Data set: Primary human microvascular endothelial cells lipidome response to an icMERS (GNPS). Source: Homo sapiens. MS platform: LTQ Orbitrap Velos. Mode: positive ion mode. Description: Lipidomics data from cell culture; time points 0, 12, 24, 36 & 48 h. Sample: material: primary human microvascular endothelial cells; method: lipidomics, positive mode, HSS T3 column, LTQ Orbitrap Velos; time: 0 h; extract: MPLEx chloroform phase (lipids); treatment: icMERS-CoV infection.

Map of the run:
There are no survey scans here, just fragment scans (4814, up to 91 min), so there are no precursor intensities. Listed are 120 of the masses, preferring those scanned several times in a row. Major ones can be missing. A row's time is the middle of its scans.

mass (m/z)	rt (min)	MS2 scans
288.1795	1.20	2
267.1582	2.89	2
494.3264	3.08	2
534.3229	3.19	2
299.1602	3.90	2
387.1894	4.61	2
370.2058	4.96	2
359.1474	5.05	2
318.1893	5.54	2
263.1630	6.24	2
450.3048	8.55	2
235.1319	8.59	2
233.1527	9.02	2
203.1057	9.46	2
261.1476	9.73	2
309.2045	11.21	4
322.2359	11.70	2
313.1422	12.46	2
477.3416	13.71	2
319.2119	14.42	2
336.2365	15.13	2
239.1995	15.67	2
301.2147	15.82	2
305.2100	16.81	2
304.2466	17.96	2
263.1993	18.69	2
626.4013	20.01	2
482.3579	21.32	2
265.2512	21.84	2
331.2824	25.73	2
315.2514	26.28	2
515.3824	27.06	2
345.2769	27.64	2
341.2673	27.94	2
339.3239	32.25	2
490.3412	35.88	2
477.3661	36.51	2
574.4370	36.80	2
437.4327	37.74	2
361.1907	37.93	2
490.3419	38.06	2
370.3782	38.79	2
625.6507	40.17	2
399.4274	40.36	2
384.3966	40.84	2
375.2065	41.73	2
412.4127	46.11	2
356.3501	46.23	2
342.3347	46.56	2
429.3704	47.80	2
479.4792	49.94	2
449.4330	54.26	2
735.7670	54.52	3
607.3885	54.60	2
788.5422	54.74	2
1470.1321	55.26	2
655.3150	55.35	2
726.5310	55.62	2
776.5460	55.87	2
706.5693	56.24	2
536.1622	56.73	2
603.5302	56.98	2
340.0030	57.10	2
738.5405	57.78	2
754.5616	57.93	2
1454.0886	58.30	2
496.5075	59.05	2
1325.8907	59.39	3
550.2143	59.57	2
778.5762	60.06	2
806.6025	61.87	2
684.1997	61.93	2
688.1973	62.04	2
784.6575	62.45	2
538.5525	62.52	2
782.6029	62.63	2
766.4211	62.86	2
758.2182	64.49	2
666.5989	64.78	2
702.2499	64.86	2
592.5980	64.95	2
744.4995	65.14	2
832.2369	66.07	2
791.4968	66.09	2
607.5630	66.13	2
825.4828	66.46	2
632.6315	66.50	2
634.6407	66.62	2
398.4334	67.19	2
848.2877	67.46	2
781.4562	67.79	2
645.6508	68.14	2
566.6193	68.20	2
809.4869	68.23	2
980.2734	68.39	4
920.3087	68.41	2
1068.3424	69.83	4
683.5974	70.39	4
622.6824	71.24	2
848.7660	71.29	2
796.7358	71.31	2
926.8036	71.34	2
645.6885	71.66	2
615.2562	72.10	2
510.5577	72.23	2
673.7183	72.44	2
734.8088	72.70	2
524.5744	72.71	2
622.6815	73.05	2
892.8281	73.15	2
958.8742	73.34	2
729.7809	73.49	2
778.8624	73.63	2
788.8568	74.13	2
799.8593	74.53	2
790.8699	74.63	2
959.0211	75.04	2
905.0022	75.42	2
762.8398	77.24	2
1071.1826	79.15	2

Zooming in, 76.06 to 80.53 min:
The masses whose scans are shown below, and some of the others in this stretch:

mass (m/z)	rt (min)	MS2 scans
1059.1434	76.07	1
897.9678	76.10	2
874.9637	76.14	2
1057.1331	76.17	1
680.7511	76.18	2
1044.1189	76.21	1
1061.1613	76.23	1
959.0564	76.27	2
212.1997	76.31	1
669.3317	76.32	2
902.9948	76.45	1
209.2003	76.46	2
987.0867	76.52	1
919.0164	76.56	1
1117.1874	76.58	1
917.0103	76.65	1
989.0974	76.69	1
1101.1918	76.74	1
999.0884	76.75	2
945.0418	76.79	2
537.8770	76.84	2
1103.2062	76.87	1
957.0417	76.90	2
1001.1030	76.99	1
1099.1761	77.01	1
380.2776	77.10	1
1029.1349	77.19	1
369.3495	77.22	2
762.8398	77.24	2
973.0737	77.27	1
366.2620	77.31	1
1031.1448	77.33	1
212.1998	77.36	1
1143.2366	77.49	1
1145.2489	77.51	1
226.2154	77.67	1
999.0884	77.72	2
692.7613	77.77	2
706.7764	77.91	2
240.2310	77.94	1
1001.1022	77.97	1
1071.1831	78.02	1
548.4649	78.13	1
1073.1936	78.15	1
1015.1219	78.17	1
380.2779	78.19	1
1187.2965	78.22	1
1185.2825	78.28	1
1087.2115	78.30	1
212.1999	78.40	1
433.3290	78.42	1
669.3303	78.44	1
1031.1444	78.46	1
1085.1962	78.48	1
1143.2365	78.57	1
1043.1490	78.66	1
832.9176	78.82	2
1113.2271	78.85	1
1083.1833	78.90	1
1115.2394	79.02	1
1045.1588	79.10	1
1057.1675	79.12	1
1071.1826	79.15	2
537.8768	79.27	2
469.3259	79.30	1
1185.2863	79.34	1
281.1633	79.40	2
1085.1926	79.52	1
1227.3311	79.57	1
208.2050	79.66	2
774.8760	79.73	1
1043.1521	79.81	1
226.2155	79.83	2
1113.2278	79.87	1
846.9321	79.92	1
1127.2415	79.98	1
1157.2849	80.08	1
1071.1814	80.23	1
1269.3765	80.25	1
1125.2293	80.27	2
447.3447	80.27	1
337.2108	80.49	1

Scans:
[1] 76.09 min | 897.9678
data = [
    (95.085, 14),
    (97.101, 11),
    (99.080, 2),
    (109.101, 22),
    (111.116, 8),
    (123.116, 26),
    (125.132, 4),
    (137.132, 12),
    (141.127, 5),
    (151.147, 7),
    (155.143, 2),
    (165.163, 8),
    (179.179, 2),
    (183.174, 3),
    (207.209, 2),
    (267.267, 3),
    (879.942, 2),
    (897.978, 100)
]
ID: Small ions: 165.163 C12H21+, 155.143 C10H19O+, 151.147 C11H19+, 137.132 C10H17+, 125.132 C9H17+, 123.116 C9H15+, 111.116 C8H15+, 109.101 C8H13+, 99.080 C6H11O+, 97.101 C7H13+, 95.085 C7H11+. No confident formula. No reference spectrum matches.

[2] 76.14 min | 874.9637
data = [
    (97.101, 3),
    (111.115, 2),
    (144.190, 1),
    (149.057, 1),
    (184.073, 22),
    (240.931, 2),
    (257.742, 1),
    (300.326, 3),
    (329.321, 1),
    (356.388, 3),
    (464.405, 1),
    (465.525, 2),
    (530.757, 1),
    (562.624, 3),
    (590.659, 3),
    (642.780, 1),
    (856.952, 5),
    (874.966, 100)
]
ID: Precursor loses H2O to 856.952. Small ions: 97.101 C7H13+. No confident formula. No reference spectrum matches.

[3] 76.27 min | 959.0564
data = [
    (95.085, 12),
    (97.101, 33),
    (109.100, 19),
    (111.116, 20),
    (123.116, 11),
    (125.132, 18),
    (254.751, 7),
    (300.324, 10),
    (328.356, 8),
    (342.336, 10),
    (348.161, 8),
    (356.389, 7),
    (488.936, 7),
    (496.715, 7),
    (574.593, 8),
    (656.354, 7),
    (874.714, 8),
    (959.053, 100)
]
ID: Small ions: 125.132 C9H17+, 123.116 C9H15+, 111.116 C8H15+, 109.100 C8H13+, 97.101 C7H13+, 95.085 C7H11+. No confident formula. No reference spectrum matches.

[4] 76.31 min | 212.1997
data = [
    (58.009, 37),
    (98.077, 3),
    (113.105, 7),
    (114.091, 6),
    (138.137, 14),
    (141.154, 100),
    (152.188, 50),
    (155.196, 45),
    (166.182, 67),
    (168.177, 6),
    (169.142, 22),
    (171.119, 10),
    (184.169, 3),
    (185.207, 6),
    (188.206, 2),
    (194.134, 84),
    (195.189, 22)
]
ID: Tentative composition C13H26NO+. Some main peaks are unassigned, so the spectrum may be mixed.

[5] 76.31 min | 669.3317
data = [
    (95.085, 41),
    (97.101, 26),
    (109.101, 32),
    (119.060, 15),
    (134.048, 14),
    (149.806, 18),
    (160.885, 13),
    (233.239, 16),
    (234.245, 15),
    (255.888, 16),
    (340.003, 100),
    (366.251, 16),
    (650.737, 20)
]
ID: Small ions: 119.060 C7H7N2+, 109.101 C8H13+, 97.101 C7H13+, 95.085 C7H11+. No confident formula. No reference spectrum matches.

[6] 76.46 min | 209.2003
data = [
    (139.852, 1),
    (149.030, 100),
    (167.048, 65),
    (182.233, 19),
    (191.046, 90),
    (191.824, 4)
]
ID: Ion formula C13H25N2+; adduct and structure open. This scan alone may not settle the call. Some main peaks are unassigned, so the spectrum may be mixed.

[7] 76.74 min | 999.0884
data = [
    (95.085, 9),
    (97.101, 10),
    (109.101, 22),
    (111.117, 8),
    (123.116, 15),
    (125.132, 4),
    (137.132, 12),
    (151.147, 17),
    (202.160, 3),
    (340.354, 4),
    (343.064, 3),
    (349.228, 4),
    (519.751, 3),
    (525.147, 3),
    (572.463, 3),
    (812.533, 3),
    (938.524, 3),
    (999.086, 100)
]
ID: Small ions: 151.147 C11H19+, 137.132 C10H17+, 125.132 C9H17+, 123.116 C9H15+, 111.117 C8H15+, 109.101 C8H13+, 97.101 C7H13+, 95.085 C7H11+. No confident formula. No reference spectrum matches.

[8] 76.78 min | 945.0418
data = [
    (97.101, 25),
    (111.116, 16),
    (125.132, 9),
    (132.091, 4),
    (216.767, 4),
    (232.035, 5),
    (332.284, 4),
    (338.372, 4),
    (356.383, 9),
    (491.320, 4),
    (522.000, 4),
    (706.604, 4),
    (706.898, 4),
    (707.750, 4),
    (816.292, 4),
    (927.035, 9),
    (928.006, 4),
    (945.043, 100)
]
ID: Precursor loses H2O to 927.035. Small ions: 125.132 C9H17+, 111.116 C8H15+, 97.101 C7H13+. No confident formula. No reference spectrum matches.

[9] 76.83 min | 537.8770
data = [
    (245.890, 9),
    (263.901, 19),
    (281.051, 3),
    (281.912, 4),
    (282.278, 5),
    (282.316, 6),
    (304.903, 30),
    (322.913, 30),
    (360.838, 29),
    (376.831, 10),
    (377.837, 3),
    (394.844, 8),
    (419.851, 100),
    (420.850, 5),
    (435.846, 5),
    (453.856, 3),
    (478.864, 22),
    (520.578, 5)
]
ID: Likely inorganic or metal-containing ion.

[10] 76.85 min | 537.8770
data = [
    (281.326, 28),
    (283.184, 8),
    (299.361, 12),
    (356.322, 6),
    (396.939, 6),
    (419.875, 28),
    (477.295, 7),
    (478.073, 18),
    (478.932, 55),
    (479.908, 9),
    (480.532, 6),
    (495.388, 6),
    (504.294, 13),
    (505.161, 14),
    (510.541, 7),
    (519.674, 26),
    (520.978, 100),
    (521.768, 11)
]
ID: Likely inorganic or metal-containing ion. This scan alone may not settle the call.

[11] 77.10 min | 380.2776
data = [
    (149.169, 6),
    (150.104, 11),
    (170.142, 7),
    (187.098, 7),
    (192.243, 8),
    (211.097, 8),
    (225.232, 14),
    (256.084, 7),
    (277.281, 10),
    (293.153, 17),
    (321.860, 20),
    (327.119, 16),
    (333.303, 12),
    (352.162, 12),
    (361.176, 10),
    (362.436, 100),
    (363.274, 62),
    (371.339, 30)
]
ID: Ion formula C22H38NO4+; adduct and structure open. This scan alone may not settle the call.

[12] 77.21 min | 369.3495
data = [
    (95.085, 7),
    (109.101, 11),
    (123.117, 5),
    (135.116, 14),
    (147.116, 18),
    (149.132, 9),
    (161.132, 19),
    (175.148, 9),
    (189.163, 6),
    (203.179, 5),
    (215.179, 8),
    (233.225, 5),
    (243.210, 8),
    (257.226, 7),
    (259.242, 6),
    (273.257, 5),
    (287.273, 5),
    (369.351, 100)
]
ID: Ion formula C27H45+; adduct and structure open.
Annotated peaks:
- m/z 95.085 C7H11+
- m/z 109.101 C8H13+
- m/z 123.117 C9H15+
- m/z 135.116 C10H15+
- m/z 147.116 C11H15+
- m/z 149.132 C11H17+
- m/z 161.132 C12H17+
- m/z 175.148 C13H19+
- m/z 189.163 C14H21+
- m/z 203.179 C15H23+
- m/z 215.179 C16H23+
- m/z 233.225 C17H29+
- m/z 243.210 C18H27+
- m/z 257.226 C19H29+
- m/z 259.242 C19H31+
- m/z 273.257 C20H33+ loss of C7H12
- m/z 287.273 C21H35+ loss of C6H10
- m/z 369.351 precursor

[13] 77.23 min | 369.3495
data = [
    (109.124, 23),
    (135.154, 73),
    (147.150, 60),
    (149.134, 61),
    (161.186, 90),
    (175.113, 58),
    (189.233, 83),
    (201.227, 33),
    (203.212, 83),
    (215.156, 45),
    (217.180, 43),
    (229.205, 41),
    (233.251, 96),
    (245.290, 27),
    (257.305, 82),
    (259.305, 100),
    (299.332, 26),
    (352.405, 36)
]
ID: Ion formula C27H45+; adduct and structure open. This scan alone may not settle the call. Some main peaks are unassigned, so the spectrum may be mixed.

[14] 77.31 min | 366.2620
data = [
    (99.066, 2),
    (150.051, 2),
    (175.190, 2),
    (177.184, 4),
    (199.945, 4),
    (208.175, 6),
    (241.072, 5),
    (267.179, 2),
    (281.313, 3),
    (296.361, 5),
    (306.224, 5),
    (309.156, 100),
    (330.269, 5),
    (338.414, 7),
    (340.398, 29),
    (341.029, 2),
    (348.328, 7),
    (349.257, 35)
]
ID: Tentative composition C21H36NO4+. This scan alone may not settle the call. Some main peaks are unassigned, so the spectrum may be mixed.

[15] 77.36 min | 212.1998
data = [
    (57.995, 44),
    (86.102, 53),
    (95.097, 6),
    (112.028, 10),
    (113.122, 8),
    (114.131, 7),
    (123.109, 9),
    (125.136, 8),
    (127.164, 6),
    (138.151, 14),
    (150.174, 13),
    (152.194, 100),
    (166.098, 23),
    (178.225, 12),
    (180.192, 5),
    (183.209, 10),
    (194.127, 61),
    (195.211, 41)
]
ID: Tentative composition C13H26NO+. Some main peaks are unassigned, so the spectrum may be mixed.

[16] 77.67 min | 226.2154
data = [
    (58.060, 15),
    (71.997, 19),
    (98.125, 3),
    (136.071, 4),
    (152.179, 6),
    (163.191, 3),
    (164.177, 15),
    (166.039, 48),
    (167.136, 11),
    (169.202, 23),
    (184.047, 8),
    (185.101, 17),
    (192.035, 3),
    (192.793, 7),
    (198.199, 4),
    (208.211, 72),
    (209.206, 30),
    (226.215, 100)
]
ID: Tentative composition C14H28NO+. This ion alone may not settle the call. Some main peaks are unassigned, so the spectrum may be mixed.

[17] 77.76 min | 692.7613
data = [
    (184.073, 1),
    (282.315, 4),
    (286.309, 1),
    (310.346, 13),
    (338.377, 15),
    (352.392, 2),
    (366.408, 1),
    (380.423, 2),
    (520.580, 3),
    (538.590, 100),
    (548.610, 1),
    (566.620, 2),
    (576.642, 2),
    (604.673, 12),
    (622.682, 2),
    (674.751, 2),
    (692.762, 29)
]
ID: Likely inorganic or metal-containing ion. This scan alone may not settle the call.

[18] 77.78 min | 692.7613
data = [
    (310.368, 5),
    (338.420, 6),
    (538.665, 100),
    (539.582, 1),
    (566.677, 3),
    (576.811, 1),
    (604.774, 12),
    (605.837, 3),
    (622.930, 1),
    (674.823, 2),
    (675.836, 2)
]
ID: Likely inorganic or metal-containing ion.

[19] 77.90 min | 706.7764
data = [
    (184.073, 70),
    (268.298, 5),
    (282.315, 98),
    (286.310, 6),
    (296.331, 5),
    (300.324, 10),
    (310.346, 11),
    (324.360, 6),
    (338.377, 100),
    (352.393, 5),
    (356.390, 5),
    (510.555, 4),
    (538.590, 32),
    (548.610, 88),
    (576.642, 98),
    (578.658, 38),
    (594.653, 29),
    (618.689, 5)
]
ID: Tentative formulas, best first: C48H100NO+, score 0.51. Under C48H100NO+: assigned product ions: 618.689 C43H88N+, 594.653 C40H84NO+, 578.658 C40H84N+, 576.642 C40H82N+, 548.610 C38H78N+, 538.590 C36H76NO+, 352.393 C24H50N+, 338.377 C23H48N+, 324.360 C22H46N+, 310.346 C21H44N+, 300.324 C19H42NO+, 296.331 C20H42N+, 286.310 C18H40NO+, 282.315 C19H40N+, 268.298 C18H38N+. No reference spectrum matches.

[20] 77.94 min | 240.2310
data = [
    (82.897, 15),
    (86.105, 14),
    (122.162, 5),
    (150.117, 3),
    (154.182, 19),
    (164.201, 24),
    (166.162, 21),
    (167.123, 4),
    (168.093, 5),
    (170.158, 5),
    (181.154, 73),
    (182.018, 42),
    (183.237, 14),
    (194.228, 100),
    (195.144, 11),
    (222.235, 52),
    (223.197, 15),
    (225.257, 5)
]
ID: Tentative composition C15H30NO+.

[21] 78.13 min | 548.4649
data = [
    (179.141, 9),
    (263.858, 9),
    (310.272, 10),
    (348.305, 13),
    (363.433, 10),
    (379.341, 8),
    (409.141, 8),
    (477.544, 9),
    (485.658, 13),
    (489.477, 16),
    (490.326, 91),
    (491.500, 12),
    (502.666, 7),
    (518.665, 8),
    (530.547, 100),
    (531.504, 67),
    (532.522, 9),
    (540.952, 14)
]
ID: Tentative composition C34H62NO4+. This scan alone may not settle the call.

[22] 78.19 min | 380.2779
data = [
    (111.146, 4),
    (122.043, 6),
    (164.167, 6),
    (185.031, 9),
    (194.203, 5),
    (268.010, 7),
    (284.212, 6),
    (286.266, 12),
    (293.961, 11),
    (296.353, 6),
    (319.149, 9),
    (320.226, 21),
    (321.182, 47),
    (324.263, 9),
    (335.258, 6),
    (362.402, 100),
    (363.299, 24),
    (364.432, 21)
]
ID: Tentative composition C22H38NO4+. Some main peaks are unassigned, so the spectrum may be mixed.

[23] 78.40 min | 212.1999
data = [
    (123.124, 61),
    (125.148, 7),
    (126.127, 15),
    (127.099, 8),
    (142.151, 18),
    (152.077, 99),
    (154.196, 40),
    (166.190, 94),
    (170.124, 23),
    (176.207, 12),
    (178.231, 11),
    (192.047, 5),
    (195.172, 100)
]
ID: Tentative composition C13H26NO+.

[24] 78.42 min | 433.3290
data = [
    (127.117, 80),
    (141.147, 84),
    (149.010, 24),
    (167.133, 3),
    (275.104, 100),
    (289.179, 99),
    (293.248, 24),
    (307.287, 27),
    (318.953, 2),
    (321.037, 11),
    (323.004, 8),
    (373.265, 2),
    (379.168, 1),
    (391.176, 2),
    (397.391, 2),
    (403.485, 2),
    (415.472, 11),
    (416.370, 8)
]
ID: Tentative composition C27H45O4+. This scan alone may not settle the call. Some main peaks are unassigned, so the spectrum may be mixed.

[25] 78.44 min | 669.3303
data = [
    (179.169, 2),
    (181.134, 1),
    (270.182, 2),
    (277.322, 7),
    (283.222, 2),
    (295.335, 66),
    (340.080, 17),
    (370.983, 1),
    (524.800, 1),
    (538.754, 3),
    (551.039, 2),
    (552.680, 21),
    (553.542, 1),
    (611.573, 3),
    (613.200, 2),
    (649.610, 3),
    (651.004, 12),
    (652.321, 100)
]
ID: Tentative formulas, best first: C41H46N2NaO5+, score 0.12. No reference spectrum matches.

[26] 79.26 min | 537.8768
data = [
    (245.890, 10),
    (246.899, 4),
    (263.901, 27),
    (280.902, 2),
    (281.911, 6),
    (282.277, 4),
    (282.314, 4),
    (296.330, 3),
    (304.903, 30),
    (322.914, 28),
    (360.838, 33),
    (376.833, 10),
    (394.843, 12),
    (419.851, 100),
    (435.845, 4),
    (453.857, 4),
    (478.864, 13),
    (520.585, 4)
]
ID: Likely inorganic or metal-containing ion.

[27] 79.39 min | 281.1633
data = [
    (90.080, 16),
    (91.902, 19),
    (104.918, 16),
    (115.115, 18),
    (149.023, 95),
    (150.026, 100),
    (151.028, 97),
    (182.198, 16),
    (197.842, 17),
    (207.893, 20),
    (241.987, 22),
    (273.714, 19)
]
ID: Tentative composition C18H21N2O+. This scan alone may not settle the call.

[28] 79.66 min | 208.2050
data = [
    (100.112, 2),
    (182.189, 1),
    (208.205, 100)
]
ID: Ion formula C14H26N+; adduct and structure open.
Annotated peaks:
- m/z 100.112 C6H14N+
- m/z 182.189 C12H24N+ loss of C2H2
- m/z 208.205 precursor

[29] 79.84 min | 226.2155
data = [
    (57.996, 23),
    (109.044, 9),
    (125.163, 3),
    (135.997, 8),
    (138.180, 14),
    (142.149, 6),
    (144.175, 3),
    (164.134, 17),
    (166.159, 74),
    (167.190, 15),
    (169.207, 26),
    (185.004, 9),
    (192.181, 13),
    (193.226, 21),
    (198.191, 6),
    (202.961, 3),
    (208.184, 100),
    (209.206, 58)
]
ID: Tentative composition C14H28NO+. This ion alone may not settle the call.

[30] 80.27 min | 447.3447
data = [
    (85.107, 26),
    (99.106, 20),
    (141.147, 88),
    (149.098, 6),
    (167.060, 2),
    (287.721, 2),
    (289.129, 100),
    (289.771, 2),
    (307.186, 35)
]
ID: Tentative composition C28H47O4+. Some main peaks are unassigned, so the spectrum may be mixed.

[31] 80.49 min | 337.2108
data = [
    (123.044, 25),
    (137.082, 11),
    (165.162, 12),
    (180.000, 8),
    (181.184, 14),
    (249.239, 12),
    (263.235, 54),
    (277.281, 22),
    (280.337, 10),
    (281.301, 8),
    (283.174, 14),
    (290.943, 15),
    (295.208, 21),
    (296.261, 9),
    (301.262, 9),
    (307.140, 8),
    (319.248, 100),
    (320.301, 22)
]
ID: Small ions: 165.162 C12H21+, 123.044 C7H7O2+. No confident formula. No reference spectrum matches.

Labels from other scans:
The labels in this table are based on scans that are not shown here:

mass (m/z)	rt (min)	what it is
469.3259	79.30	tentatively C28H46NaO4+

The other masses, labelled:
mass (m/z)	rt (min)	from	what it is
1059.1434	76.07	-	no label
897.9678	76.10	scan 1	no label
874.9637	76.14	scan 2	no label
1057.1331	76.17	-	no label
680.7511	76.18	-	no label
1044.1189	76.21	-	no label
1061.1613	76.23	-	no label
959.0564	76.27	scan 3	no label
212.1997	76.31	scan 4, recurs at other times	tentatively C13H26NO+ (the spectrum may be mixed) (perhaps background, or a peak's tail)
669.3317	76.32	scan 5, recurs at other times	no label (perhaps background, or a peak's tail)
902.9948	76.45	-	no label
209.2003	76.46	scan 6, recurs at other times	probably C13H25N2+ (the spectrum may be mixed) (perhaps background, or a peak's tail)
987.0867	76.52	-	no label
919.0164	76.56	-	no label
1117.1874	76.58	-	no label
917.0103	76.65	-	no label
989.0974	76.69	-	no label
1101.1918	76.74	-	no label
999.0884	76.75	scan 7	no label
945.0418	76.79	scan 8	no label
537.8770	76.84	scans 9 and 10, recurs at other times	probably an inorganic or metal-containing ion (perhaps background, or a peak's tail)
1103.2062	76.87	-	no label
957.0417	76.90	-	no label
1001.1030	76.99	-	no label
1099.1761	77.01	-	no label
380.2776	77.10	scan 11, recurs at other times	probably C22H38NO4+ (perhaps background, or a peak's tail)
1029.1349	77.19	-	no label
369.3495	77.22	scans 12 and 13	C27H45+
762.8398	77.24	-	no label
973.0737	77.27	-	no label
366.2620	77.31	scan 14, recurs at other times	tentatively C21H36NO4+ (the spectrum may be mixed) (perhaps background, or a peak's tail)
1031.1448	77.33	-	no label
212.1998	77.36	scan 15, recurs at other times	tentatively C13H26NO+ (the spectrum may be mixed) (perhaps background, or a peak's tail)
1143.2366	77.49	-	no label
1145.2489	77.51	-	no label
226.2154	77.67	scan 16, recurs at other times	tentatively C14H28NO+ (the spectrum may be mixed) (perhaps background, or a peak's tail)
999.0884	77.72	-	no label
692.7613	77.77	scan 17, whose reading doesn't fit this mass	no label
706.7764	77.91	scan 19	no label
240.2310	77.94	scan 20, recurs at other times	tentatively C15H30NO+ (perhaps background, or a peak's tail)
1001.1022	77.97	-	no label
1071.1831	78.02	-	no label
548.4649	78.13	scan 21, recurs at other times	tentatively C34H62NO4+ (perhaps background, or a peak's tail)
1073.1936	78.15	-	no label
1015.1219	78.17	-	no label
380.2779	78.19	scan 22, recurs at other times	tentatively C22H38NO4+ (the spectrum may be mixed) (perhaps background, or a peak's tail)
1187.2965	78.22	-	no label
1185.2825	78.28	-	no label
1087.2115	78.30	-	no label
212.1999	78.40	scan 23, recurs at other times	tentatively C13H26NO+ (perhaps background, or a peak's tail)
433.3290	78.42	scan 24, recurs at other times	tentatively C27H45O4+ (the spectrum may be mixed) (perhaps background, or a peak's tail)
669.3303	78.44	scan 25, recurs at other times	no label (perhaps background, or a peak's tail)
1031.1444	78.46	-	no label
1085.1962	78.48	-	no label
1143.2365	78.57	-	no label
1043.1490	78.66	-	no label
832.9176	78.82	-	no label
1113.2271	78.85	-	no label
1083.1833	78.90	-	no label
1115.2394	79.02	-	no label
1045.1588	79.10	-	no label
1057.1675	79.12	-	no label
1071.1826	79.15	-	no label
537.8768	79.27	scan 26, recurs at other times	probably an inorganic or metal-containing ion (perhaps background, or a peak's tail)
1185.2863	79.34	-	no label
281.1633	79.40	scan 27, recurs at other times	tentatively C18H21N2O+ (perhaps background, or a peak's tail)
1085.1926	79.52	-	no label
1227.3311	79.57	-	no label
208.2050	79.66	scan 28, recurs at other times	C14H26N+ (perhaps background, or a peak's tail)
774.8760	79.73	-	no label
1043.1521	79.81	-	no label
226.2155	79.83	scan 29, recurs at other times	tentatively C14H28NO+ (perhaps background, or a peak's tail)
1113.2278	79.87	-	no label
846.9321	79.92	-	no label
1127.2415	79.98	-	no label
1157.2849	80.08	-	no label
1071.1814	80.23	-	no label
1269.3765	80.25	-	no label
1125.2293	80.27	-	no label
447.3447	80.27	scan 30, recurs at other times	tentatively C28H47O4+ (the spectrum may be mixed) (perhaps background, or a peak's tail)
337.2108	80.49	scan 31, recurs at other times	no label (perhaps background, or a peak's tail)